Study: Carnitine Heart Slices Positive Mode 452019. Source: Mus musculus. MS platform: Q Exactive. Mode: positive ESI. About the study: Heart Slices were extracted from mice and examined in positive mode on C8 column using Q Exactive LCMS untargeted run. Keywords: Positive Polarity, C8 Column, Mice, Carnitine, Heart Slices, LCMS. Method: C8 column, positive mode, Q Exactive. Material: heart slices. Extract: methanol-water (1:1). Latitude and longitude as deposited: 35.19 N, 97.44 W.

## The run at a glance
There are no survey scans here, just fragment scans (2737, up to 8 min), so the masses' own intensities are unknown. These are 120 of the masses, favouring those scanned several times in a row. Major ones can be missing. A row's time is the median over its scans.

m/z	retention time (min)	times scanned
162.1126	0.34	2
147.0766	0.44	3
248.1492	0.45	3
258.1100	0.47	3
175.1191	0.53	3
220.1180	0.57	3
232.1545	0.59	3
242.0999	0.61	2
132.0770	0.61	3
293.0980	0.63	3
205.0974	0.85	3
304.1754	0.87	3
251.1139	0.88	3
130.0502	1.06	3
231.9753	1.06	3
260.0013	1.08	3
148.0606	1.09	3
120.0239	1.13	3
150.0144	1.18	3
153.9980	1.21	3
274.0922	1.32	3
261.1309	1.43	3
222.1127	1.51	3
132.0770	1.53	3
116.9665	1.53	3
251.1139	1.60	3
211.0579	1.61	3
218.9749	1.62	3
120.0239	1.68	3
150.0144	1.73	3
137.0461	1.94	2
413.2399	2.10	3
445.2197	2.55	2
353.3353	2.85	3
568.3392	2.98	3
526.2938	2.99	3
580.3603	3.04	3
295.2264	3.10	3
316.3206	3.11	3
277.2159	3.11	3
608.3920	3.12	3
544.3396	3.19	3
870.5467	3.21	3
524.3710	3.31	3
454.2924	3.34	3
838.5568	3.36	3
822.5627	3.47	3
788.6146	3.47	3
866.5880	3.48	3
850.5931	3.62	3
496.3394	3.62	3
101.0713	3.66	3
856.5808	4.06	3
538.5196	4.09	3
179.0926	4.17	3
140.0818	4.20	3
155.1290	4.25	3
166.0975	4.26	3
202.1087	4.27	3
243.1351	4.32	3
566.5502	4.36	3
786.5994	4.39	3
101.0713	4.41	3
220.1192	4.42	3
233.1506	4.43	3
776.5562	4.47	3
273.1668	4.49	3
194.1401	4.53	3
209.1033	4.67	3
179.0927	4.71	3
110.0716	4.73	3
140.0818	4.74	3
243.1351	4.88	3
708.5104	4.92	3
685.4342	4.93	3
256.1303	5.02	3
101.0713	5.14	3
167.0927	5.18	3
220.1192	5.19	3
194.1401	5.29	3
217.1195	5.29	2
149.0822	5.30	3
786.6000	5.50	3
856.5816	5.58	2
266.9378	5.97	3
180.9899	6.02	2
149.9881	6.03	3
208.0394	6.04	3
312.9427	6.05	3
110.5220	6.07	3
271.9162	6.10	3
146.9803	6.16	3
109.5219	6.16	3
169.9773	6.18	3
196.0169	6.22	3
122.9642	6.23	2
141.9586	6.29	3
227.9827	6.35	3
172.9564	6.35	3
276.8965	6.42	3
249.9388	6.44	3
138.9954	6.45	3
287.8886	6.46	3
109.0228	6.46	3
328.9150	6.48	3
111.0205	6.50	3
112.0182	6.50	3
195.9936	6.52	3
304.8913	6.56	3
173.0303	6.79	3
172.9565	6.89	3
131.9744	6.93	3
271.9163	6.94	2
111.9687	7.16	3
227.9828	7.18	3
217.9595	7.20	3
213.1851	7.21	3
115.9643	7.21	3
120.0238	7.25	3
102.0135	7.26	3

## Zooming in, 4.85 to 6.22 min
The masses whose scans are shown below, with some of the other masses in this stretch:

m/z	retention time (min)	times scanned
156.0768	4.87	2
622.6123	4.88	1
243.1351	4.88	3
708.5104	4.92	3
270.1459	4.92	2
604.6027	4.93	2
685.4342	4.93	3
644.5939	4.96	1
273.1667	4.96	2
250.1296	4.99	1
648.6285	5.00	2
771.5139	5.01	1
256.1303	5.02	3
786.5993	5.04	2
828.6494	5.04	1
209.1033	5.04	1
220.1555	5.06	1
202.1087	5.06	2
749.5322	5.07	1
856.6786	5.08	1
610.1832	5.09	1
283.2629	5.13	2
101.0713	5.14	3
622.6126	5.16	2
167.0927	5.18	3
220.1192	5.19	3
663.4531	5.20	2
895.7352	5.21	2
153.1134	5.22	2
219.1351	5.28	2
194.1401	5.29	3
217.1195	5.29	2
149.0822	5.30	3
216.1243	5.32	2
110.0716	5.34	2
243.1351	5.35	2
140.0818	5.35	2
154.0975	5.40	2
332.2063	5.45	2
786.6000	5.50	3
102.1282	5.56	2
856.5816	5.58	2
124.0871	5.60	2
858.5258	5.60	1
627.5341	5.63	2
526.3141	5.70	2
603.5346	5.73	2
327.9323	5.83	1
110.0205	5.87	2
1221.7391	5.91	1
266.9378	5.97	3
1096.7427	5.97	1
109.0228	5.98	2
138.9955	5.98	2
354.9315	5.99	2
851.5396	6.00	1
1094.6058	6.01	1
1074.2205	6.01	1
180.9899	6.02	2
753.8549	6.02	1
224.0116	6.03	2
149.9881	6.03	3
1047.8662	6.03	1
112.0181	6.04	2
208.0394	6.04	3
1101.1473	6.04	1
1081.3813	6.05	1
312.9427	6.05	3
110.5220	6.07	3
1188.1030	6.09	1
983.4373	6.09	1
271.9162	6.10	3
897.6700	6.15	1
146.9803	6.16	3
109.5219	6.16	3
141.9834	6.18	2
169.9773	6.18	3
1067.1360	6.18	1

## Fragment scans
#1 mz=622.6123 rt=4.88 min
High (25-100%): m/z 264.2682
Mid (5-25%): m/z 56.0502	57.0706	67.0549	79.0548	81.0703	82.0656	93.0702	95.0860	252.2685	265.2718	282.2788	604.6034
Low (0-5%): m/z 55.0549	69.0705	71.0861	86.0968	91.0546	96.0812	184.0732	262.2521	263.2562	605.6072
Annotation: Lipid: Cer 18:1;O2/22:0 (C40H79NO3, [M+H]+).
Fragment ions: 604.6034 C40H78NO2+ (H2O lost); 252.2685 C17H34N+; 96.0812 C6H10N+; 95.0860 C7H11+; 93.0702 C7H9+; 82.0656 C5H8N+; 81.0703 C6H9+; 79.0548 C6H7+; 67.0549 C5H7+; 57.0706 C4H9+; 56.0502 C3H6N+

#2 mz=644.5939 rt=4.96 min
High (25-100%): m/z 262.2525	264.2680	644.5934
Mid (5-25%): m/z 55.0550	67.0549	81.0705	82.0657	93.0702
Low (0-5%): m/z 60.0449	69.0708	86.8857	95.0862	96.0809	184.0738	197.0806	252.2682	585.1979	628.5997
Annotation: Elutes with scan 1, and together they fit one molecule, C40H79NO3, as [M+H]+ there and [M+Na]+ here. Going by this scan only: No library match. Formula: undetermined. By mass alone: 95.0862 C7H11+, 93.0702 C7H9+, 82.0657 C5H8N+, 81.0705 C6H9+, 67.0549 C5H7+, 55.0550 C4H7+.

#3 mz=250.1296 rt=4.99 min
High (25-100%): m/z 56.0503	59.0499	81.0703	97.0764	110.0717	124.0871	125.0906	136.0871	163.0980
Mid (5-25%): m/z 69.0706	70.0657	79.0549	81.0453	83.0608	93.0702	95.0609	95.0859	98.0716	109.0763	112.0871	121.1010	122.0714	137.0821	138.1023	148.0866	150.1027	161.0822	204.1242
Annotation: Best ion formula, uncertain: C11H16N5O2+.
Fragment ions: 204.1242 C10H14N5+ (CH2O2 lost); 163.0980 C8H11N4+ (C3H5NO2 lost); 161.0822 C8H9N4+ (C3H7NO2 lost); 150.1027 C8H12N3+; 148.0866 C8H10N3+; 138.1023 C7H12N3+; 137.0821 C6H9N4+; 136.0871 C7H10N3+; 124.0871 C6H10N3+; 122.0714 C6H8N3+; 112.0871 C5H10N3+; 110.0717 C5H8N3+; 109.0763 C6H9N2+; 98.0716 C4H8N3+; 97.0764 C5H9N2+; 95.0859 C7H11+; 95.0609 C5H7N2+; 93.0702 C7H9+; 83.0608 C4H7N2+; 81.0703 C6H9+; 81.0453 C4H5N2+; 79.0549 C6H7+; 70.0657 C4H8N+; 69.0706 C5H9+; 59.0499 C3H7O+; 56.0503 C3H6N+
Possible structures for C11H15N5O2 [M+H]+ (probability): O=C(O)C(Cc1cnc[nH]1)NCCc1cnc[nH]1 (in silico): 0.15; something else: 0.85

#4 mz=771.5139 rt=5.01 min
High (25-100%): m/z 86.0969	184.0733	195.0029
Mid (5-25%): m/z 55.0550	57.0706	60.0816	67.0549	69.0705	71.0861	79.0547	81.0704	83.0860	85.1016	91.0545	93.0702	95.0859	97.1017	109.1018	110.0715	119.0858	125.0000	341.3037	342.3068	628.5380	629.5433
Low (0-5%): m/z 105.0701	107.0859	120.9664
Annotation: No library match. Formula: undetermined. By mass alone: 119.0858 C9H11+, 110.0715 C5H8N3+, 109.1018 C8H13+, 97.1017 C7H13+, 95.0859 C7H11+, 93.0702 C7H9+, 91.0545 C7H7+, 86.0969 C5H12N+, 85.1016 C6H13+, 83.0860 C6H11+, 81.0704 C6H9+, 79.0547 C6H7+, 71.0861 C5H11+, 69.0705 C5H9+, 67.0549 C5H7+, 60.0816 C3H10N+, 57.0706 C4H9+, 55.0550 C4H7+.

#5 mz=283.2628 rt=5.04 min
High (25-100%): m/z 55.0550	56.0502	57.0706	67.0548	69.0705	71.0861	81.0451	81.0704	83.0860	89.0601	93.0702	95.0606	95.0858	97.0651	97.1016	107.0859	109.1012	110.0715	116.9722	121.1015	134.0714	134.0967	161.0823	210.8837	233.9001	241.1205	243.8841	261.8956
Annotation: Likely formula C18H34O2 ([M+H]+, ion C18H35O2+). Class: Fatty Acyls.
Fragment ions: 121.1015 C9H13+; 109.1012 C8H13+; 107.0859 C8H11+; 97.1016 C7H13+; 97.0651 C6H9O+; 95.0858 C7H11+; 93.0702 C7H9+; 83.0860 C6H11+; 81.0704 C6H9+; 71.0861 C5H11+; 69.0705 C5H9+; 67.0548 C5H7+; 57.0706 C4H9+; 55.0550 C4H7+

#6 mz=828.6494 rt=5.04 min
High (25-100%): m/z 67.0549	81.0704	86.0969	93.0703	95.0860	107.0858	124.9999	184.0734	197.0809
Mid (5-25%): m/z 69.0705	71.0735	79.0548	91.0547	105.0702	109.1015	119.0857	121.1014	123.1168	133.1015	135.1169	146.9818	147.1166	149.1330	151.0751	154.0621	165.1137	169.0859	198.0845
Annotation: Likely formula C47H90NO8P ([M+H]+, ion C47H91NO8P+). Class: Glycerophospholipids. A better scan would help confirm this.
Fragment ions: 197.0809 C10H13O4+; 184.0734 C5H15NO4P+; 169.0859 C9H13O3+; 154.0621 C8H10O3+•; 151.0751 C9H11O2+; 149.1330 C11H17+; 147.1166 C11H15+; 135.1169 C10H15+; 133.1015 C10H13+; 124.9999 C2H6O4P+; 123.1168 C9H15+; 121.1014 C9H13+; 119.0857 C9H11+; 109.1015 C8H13+; 107.0858 C8H11+; 105.0702 C8H9+; 95.0860 C7H11+; 93.0703 C7H9+; 91.0547 C7H7+; 86.0969 C5H12N+; 81.0704 C6H9+; 79.0548 C6H7+; 69.0705 C5H9+; 67.0549 C5H7+

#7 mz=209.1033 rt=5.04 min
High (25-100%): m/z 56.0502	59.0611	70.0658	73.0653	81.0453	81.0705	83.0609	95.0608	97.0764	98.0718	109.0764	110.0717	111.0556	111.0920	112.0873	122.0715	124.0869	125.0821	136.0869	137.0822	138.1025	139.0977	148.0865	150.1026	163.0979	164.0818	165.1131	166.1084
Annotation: Composition C9H13N4O2+; not identified further. A better scan would help confirm this.
Fragment ions: 165.1131 C8H13N4+ (CO2 lost); 164.0818 C8H10N3O+ (CH3NO lost); 163.0979 C8H11N4+ (CH2O2 lost); 150.1026 C8H12N3+ (CHNO2 lost); 148.0865 C8H10N3+ (CH3NO2 lost); 139.0977 C6H11N4+ (C3H2O2 lost); 138.1025 C7H12N3+ (C2HNO2 lost); 137.0822 C6H9N4+ (C3H4O2 lost); 136.0869 C7H10N3+ (C2H3NO2 lost); 125.0821 C5H9N4+ (C4H4O2 lost); 124.0869 C6H10N3+ (C3H3NO2 lost); 122.0715 C6H8N3+ (C3H5NO2 lost); 112.0873 C5H10N3+ (C4H3NO2 lost); 111.0920 C6H11N2+ (C3H2N2O2 lost); 111.0556 C5H7N2O+ (C4H6N2O lost); 110.0717 C5H8N3+ (C4H5NO2 lost); 109.0764 C6H9N2+; 98.0718 C4H8N3+; 97.0764 C5H9N2+; 95.0608 C5H7N2+; 83.0609 C4H7N2+; 81.0705 C6H9+; 81.0453 C4H5N2+; 73.0653 C4H9O+; 70.0658 C4H8N+; 59.0611 C2H7N2+; 56.0502 C3H6N+
Possible structures for C9H14N4O3 [M+H-H2O]+ (probability): Carnosine, NCCC(=O)NC(Cc1cnc[nH]1)C(=O)O: 0.18; something else: 0.82

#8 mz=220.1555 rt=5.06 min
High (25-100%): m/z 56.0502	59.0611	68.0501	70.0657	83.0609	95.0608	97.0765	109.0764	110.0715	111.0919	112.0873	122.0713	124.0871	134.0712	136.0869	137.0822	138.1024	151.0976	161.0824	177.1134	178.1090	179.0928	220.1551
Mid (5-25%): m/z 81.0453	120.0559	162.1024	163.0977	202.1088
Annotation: Best ion formula, uncertain: C11H18N5+.
Fragment ions: 220.1551 C11H18N5+ precursor; 178.1090 C8H12N5+ (C3H6 lost); 163.0977 C8H11N4+ (C3H7N lost); 162.1024 C9H12N3+ (C2H6N2 lost); 161.0824 C8H9N4+ (C3H9N lost); 151.0976 C7H11N4+ (C4H7N lost); 138.1024 C7H12N3+ (C4H6N2 lost); 137.0822 C6H9N4+ (C5H9N lost); 136.0869 C7H10N3+ (C4H8N2 lost); 134.0712 C7H8N3+ (C4H10N2 lost); 124.0871 C6H10N3+ (C5H8N2 lost); 122.0713 C6H8N3+ (C5H10N2 lost); 120.0559 C6H6N3+; 112.0873 C5H10N3+; 111.0919 C6H11N2+; 110.0715 C5H8N3+; 109.0764 C6H9N2+; 97.0765 C5H9N2+; 95.0608 C5H7N2+; 83.0609 C4H7N2+; 81.0453 C4H5N2+; 70.0657 C4H8N+; 68.0501 C4H6N+; 59.0611 C2H7N2+; 56.0502 C3H6N+

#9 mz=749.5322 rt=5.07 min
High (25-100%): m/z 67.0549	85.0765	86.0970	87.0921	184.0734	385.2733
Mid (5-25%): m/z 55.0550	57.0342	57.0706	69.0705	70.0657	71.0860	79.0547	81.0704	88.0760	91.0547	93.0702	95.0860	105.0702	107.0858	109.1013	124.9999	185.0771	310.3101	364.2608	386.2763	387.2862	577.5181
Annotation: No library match. Formula: undetermined. By mass alone: 109.1013 C8H13+, 107.0858 C8H11+, 105.0702 C8H9+, 95.0860 C7H11+, 93.0702 C7H9+, 91.0547 C7H7+, 88.0760 C4H10NO+, 87.0921 C4H11N2+, 86.0970 C5H12N+, 85.0765 C4H9N2+, 81.0704 C6H9+, 79.0547 C6H7+, 71.0860 C5H11+, 70.0657 C4H8N+, 69.0705 C5H9+, 67.0549 C5H7+, 57.0706 C4H9+, 57.0342 C3H5O+, 55.0550 C4H7+. Commonly read as 91.0547 (benzyl or tropylium), though other structures fit.

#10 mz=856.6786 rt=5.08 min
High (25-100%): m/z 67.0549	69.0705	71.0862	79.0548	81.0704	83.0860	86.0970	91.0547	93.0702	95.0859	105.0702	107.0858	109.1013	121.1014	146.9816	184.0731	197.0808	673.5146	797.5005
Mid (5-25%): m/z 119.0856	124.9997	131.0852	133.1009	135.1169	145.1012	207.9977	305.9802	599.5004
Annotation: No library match. Formula: undetermined. By mass alone: 145.1012 C11H13+, 135.1169 C10H15+, 121.1014 C9H13+, 119.0856 C9H11+, 109.1013 C8H13+, 107.0858 C8H11+, 105.0702 C8H9+, 95.0859 C7H11+, 93.0702 C7H9+, 91.0547 C7H7+, 86.0970 C5H12N+, 83.0860 C6H11+, 81.0704 C6H9+, 79.0548 C6H7+, 71.0862 C5H11+, 69.0705 C5H9+, 67.0549 C5H7+. Commonly read as 91.0547 (benzyl or tropylium), though other structures fit.

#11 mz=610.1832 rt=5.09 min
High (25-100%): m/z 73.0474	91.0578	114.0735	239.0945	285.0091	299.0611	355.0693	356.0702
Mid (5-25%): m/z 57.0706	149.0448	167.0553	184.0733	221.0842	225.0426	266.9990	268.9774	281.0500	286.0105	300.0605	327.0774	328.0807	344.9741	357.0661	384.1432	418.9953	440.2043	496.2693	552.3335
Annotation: Reads as siloxane background ion.

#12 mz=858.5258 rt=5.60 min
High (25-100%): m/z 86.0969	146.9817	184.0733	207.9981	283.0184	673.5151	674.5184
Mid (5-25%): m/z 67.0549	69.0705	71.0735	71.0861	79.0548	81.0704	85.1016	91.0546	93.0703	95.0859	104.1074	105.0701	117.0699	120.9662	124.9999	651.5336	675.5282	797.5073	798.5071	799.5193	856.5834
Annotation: Likely the lipid PS 40:6 (C46H78NO10P, [M+Na]+). This ion alone may not settle the call.
Fragment ions: 798.5071 C44H74NNaO8P+ (C2H4O2 lost); 207.9981 C3H8NNaO6P+; 146.9817 C2H5NaO4P+; 117.0699 C9H9+; 105.0701 C8H9+; 104.1074 C5H14NO+; 95.0859 C7H11+; 93.0703 C7H9+; 91.0546 C7H7+; 86.0969 C5H12N+; 85.1016 C6H13+; 81.0704 C6H9+; 79.0548 C6H7+; 71.0861 C5H11+; 69.0705 C5H9+; 67.0549 C5H7+

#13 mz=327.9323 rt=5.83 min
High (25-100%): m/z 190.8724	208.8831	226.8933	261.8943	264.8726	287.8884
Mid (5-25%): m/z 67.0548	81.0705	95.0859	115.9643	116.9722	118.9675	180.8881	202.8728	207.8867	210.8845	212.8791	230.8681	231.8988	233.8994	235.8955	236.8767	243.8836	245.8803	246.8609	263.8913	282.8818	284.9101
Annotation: Reads as inorganic or metal-containing ion.

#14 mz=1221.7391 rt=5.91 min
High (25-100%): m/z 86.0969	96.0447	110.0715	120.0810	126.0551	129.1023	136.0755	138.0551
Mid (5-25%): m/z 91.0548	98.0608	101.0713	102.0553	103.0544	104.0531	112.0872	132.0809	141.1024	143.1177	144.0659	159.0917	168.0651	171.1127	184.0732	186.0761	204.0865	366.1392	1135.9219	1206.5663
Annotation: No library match. Formula: undetermined. By mass alone: 159.0917 C10H11N2+, 144.0659 C6H10NO3+, 141.1024 C7H13N2O+, 132.0809 C9H10N+, 126.0551 C6H8NO2+, 120.0810 C8H10N+, 112.0872 C5H10N3+, 110.0715 C5H8N3+, 103.0544 C8H7+, 102.0553 C4H8NO2+, 101.0713 C4H9N2O+, 98.0608 C5H8NO+, 96.0447 C5H6NO+, 91.0548 C7H7+, 86.0969 C5H12N+. Commonly read as 120.0810 (phenylalanine immonium), 110.0715 (histidine immonium), 91.0548 (benzyl or tropylium), though other structures fit.

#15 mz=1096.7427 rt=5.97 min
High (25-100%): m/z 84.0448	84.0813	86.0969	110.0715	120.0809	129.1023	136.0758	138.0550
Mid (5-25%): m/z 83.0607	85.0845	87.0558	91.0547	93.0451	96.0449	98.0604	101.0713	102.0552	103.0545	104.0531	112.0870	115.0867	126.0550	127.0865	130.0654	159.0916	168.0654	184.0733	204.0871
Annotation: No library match. Formula: undetermined. By mass alone: 159.0916 C10H11N2+, 130.0654 C9H8N+, 120.0809 C8H10N+, 115.0867 C5H11N2O+, 112.0870 C5H10N3+, 110.0715 C5H8N3+, 103.0545 C8H7+, 102.0552 C4H8NO2+, 101.0713 C4H9N2O+, 98.0604 C5H8NO+, 96.0449 C5H6NO+, 93.0451 C5H5N2+, 91.0547 C7H7+, 87.0558 C3H7N2O+, 86.0969 C5H12N+, 84.0813 C5H10N+, 84.0448 C4H6NO+, 83.0607 C4H7N2+. Commonly read as 120.0809 (phenylalanine immonium), 110.0715 (histidine immonium), 84.0813 (lysine or pipecolate immonium), though other structures fit.

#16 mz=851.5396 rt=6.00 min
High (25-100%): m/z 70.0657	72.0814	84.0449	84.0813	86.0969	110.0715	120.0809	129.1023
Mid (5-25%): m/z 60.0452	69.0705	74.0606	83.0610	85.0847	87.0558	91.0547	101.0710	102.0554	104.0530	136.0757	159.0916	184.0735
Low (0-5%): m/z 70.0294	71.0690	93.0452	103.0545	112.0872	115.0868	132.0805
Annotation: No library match. Formula: undetermined. By mass alone: 159.0916 C10H11N2+, 120.0809 C8H10N+, 110.0715 C5H8N3+, 102.0554 C4H8NO2+, 101.0710 C4H9N2O+, 91.0547 C7H7+, 87.0558 C3H7N2O+, 86.0969 C5H12N+, 84.0813 C5H10N+, 84.0449 C4H6NO+, 83.0610 C4H7N2+, 74.0606 C3H8NO+, 72.0814 C4H10N+, 70.0657 C4H8N+, 69.0705 C5H9+, 60.0452 C2H6NO+. Commonly read as 120.0809 (phenylalanine immonium), 110.0715 (histidine immonium), 84.0813 (lysine or pipecolate immonium), though other structures fit.

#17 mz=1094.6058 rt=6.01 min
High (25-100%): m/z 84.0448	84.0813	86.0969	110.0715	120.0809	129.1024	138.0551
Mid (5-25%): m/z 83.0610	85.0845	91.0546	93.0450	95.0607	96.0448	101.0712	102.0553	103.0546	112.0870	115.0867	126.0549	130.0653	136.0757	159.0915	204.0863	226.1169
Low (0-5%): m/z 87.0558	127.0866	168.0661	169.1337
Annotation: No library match. Formula: undetermined. By mass alone: 159.0915 C10H11N2+, 130.0653 C9H8N+, 129.1024 C6H13N2O+, 120.0809 C8H10N+, 115.0867 C5H11N2O+, 112.0870 C5H10N3+, 110.0715 C5H8N3+, 103.0546 C8H7+, 102.0553 C4H8NO2+, 101.0712 C4H9N2O+, 96.0448 C5H6NO+, 95.0607 C5H7N2+, 93.0450 C5H5N2+, 91.0546 C7H7+, 86.0969 C5H12N+, 84.0813 C5H10N+, 84.0448 C4H6NO+, 83.0610 C4H7N2+. Commonly read as 120.0809 (phenylalanine immonium), 110.0715 (histidine immonium), 86.0969 (leucine or isoleucine immonium), though other structures fit.

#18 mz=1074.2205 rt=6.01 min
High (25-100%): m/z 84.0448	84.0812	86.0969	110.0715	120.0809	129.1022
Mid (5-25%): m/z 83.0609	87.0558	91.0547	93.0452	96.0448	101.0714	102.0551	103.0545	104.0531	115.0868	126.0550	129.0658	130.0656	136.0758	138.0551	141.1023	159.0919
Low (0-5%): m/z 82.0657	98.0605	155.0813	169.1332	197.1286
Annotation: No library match. Formula: undetermined. By mass alone: 159.0919 C10H11N2+, 136.0758 C8H10NO+, 130.0656 C9H8N+, 129.0658 C5H9N2O2+, 120.0809 C8H10N+, 115.0868 C5H11N2O+, 110.0715 C5H8N3+, 103.0545 C8H7+, 102.0551 C4H8NO2+, 101.0714 C4H9N2O+, 96.0448 C5H6NO+, 93.0452 C5H5N2+, 91.0547 C7H7+, 87.0558 C3H7N2O+, 86.0969 C5H12N+, 84.0812 C5H10N+, 84.0448 C4H6NO+, 83.0609 C4H7N2+. Commonly read as 136.0758 (tyrosine immonium), 120.0809 (phenylalanine immonium), 110.0715 (histidine immonium), though other structures fit.

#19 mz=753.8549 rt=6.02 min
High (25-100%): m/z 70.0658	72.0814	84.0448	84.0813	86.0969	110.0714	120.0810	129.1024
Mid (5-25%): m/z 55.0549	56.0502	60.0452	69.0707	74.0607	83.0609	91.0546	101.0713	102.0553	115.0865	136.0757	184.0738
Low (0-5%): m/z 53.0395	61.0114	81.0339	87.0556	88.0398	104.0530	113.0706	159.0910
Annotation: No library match. Formula: undetermined. By mass alone: 129.1024 C6H13N2O+, 120.0810 C8H10N+, 115.0865 C5H11N2O+, 110.0714 C5H8N3+, 102.0553 C4H8NO2+, 101.0713 C4H9N2O+, 91.0546 C7H7+, 86.0969 C5H12N+, 84.0813 C5H10N+, 84.0448 C4H6NO+, 83.0609 C4H7N2+, 74.0607 C3H8NO+, 72.0814 C4H10N+, 70.0658 C4H8N+, 69.0707 C5H9+, 60.0452 C2H6NO+, 56.0502 C3H6N+, 55.0549 C4H7+. Commonly read as 120.0810 (phenylalanine immonium), 110.0714 (histidine immonium), 84.0813 (lysine or pipecolate immonium), though other structures fit.

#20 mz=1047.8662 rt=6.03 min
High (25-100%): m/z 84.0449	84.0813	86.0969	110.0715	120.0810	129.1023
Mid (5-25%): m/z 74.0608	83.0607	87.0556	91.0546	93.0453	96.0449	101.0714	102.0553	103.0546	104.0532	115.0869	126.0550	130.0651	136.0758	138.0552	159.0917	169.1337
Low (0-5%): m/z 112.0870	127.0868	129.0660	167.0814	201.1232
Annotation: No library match. Formula: undetermined. By mass alone: 159.0917 C10H11N2+, 138.0552 C7H8NO2+, 130.0651 C9H8N+, 120.0810 C8H10N+, 115.0869 C5H11N2O+, 110.0715 C5H8N3+, 103.0546 C8H7+, 102.0553 C4H8NO2+, 101.0714 C4H9N2O+, 96.0449 C5H6NO+, 93.0453 C5H5N2+, 91.0546 C7H7+, 87.0556 C3H7N2O+, 86.0969 C5H12N+, 84.0813 C5H10N+, 84.0449 C4H6NO+, 83.0607 C4H7N2+, 74.0608 C3H8NO+. Commonly read as 120.0810 (phenylalanine immonium), 110.0715 (histidine immonium), 86.0969 (leucine or isoleucine immonium), though other structures fit.

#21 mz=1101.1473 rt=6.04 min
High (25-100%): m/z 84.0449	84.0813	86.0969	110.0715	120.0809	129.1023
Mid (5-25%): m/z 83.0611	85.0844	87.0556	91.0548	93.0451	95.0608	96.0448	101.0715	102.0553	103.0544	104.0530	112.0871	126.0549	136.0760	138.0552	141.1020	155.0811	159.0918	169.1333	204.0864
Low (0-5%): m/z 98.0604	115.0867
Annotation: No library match. Formula: undetermined. By mass alone: 159.0918 C10H11N2+, 138.0552 C7H8NO2+, 136.0760 C8H10NO+, 120.0809 C8H10N+, 112.0871 C5H10N3+, 110.0715 C5H8N3+, 103.0544 C8H7+, 102.0553 C4H8NO2+, 101.0715 C4H9N2O+, 96.0448 C5H6NO+, 95.0608 C5H7N2+, 93.0451 C5H5N2+, 91.0548 C7H7+, 87.0556 C3H7N2O+, 86.0969 C5H12N+, 84.0813 C5H10N+, 84.0449 C4H6NO+, 83.0611 C4H7N2+. Commonly read as 136.0760 (tyrosine immonium), 120.0809 (phenylalanine immonium), 110.0715 (histidine immonium), though other structures fit.

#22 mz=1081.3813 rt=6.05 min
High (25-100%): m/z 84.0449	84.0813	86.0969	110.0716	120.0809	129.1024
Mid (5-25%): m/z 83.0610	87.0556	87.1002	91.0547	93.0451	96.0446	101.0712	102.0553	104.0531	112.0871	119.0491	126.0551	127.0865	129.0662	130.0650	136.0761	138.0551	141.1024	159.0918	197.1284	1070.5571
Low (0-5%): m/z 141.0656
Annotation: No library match. Formula: undetermined. By mass alone: 159.0918 C10H11N2+, 138.0551 C7H8NO2+, 136.0761 C8H10NO+, 130.0650 C9H8N+, 129.1024 C6H13N2O+, 129.0662 C5H9N2O2+, 120.0809 C8H10N+, 112.0871 C5H10N3+, 110.0716 C5H8N3+, 102.0553 C4H8NO2+, 101.0712 C4H9N2O+, 96.0446 C5H6NO+, 93.0451 C5H5N2+, 91.0547 C7H7+, 87.0556 C3H7N2O+, 86.0969 C5H12N+, 84.0813 C5H10N+, 84.0449 C4H6NO+, 83.0610 C4H7N2+. Commonly read as 136.0761 (tyrosine immonium), 120.0809 (phenylalanine immonium), 110.0716 (histidine immonium), though other structures fit.

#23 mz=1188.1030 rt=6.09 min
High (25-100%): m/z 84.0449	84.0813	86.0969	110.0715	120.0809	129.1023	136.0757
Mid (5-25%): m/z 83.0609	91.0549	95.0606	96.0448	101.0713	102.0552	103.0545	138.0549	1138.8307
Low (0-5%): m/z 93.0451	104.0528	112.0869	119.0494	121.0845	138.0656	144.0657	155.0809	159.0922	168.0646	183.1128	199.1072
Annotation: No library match. Formula: undetermined. By mass alone: 120.0809 C8H10N+, 110.0715 C5H8N3+, 103.0545 C8H7+, 102.0552 C4H8NO2+, 101.0713 C4H9N2O+, 96.0448 C5H6NO+, 95.0606 C5H7N2+, 91.0549 C7H7+, 86.0969 C5H12N+, 84.0813 C5H10N+, 84.0449 C4H6NO+, 83.0609 C4H7N2+. Commonly read as 120.0809 (phenylalanine immonium), 110.0715 (histidine immonium), 86.0969 (leucine or isoleucine immonium), though other structures fit.

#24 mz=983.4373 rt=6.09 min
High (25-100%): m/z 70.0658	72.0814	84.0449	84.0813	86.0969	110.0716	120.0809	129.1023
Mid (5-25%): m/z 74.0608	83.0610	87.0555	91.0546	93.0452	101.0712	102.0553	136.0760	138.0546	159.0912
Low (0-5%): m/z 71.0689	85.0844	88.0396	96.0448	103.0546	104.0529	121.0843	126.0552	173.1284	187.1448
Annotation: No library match. Formula: undetermined. By mass alone: 136.0760 C8H10NO+, 120.0809 C8H10N+, 110.0716 C5H8N3+, 102.0553 C4H8NO2+, 101.0712 C4H9N2O+, 93.0452 C5H5N2+, 91.0546 C7H7+, 87.0555 C3H7N2O+, 86.0969 C5H12N+, 84.0813 C5H10N+, 84.0449 C4H6NO+, 83.0610 C4H7N2+, 74.0608 C3H8NO+, 72.0814 C4H10N+, 70.0658 C4H8N+. Commonly read as 136.0760 (tyrosine immonium), 120.0809 (phenylalanine immonium), 110.0716 (histidine immonium), though other structures fit.

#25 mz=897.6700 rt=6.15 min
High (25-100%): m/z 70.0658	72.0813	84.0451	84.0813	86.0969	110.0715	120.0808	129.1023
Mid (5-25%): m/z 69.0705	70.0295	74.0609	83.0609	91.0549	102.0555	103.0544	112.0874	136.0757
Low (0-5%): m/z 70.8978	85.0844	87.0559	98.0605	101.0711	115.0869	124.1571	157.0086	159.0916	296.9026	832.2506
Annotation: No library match. Formula: undetermined. By mass alone: 120.0808 C8H10N+, 112.0874 C5H10N3+, 110.0715 C5H8N3+, 103.0544 C8H7+, 102.0555 C4H8NO2+, 91.0549 C7H7+, 86.0969 C5H12N+, 84.0813 C5H10N+, 84.0451 C4H6NO+, 83.0609 C4H7N2+, 74.0609 C3H8NO+, 72.0813 C4H10N+, 70.0658 C4H8N+, 70.0295 C3H4NO+, 69.0705 C5H9+. Commonly read as 120.0808 (phenylalanine immonium), 110.0715 (histidine immonium), 86.0969 (leucine or isoleucine immonium), though other structures fit.

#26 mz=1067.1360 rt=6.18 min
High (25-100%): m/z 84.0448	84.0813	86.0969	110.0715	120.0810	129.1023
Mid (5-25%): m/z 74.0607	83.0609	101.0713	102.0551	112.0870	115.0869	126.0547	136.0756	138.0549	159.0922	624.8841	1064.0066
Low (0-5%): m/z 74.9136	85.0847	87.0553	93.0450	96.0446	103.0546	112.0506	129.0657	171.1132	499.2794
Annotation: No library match. Formula: undetermined. By mass alone: 159.0922 C10H11N2+, 120.0810 C8H10N+, 115.0869 C5H11N2O+, 112.0870 C5H10N3+, 110.0715 C5H8N3+, 102.0551 C4H8NO2+, 101.0713 C4H9N2O+, 86.0969 C5H12N+, 84.0813 C5H10N+, 84.0448 C4H6NO+, 83.0609 C4H7N2+, 74.0607 C3H8NO+. Commonly read as 120.0810 (phenylalanine immonium), 110.0715 (histidine immonium), 86.0969 (leucine or isoleucine immonium), though other structures fit.

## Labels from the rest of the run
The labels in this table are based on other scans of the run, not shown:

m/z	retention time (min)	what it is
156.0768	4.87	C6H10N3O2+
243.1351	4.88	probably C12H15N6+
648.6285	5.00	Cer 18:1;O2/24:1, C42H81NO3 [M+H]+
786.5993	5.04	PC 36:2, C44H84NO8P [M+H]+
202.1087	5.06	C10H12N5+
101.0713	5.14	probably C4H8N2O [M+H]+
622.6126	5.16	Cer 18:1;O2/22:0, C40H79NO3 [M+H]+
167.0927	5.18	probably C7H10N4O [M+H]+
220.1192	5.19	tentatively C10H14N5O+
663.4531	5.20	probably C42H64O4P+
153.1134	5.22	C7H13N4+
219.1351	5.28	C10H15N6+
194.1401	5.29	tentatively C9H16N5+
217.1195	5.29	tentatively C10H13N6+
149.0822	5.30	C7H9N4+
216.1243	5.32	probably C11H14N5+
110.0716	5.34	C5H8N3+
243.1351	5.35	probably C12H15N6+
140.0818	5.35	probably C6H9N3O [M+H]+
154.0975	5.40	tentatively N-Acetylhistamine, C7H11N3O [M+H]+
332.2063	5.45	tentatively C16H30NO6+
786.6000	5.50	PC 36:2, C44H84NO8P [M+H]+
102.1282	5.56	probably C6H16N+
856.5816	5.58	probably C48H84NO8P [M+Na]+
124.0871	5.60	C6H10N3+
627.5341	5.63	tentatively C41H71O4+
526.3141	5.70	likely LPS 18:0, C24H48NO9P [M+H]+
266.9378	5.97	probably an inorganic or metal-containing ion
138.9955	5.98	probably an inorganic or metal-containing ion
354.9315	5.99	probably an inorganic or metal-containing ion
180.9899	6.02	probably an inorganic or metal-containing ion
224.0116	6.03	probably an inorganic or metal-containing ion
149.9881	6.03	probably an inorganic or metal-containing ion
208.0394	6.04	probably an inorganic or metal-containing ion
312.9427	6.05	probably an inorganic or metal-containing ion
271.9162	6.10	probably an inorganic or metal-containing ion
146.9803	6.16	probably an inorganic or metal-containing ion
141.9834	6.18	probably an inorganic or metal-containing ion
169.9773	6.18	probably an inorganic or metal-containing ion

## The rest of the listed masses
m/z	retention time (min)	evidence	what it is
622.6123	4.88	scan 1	Cer 18:1;O2/22:0, C40H79NO3 [M+H]+
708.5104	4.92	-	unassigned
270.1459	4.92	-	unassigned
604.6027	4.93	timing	probably [M+H-H2O]+ of the molecule that gives 622.6123 (Cer 18:1;O2/22:0)
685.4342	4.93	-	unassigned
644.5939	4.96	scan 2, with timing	probably [M+Na]+ of the molecule that gives 622.6123 (Cer 18:1;O2/22:0)
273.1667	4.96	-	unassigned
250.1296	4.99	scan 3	tentatively C11H16N5O2+
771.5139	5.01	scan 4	unassigned
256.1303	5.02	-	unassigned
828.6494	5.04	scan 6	probably C47H90NO8P [M+H]+
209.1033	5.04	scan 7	probably C9H13N4O2+
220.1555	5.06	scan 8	tentatively C11H18N5+
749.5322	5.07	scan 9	unassigned
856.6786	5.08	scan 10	unassigned
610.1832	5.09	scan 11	probably a siloxane background ion
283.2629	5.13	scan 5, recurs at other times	probably C18H34O2 [M+H]+ (perhaps background, or a peak's tail)
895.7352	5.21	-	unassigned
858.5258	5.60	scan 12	likely PS 40:6, C46H78NO10P [M+Na]+
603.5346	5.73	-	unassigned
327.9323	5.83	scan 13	probably an inorganic or metal-containing ion
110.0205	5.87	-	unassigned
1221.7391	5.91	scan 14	unassigned
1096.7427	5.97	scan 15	unassigned
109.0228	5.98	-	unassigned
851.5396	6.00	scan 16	unassigned
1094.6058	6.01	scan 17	unassigned
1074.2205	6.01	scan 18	unassigned
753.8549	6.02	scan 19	unassigned
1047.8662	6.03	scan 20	unassigned
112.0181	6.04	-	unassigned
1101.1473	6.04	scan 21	unassigned
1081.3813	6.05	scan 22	unassigned
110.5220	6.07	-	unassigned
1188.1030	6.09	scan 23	unassigned
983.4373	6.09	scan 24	unassigned
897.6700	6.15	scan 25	unassigned
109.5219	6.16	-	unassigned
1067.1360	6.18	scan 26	unassigned

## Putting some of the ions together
- At 4.88 min, 3 masses probably come from one molecule, Cer 18:1;O2/22:0 (C40H79NO3): 622.6123 [M+H]+, 644.5939 [M+Na]+ and 604.6027 [M+H-H2O]+.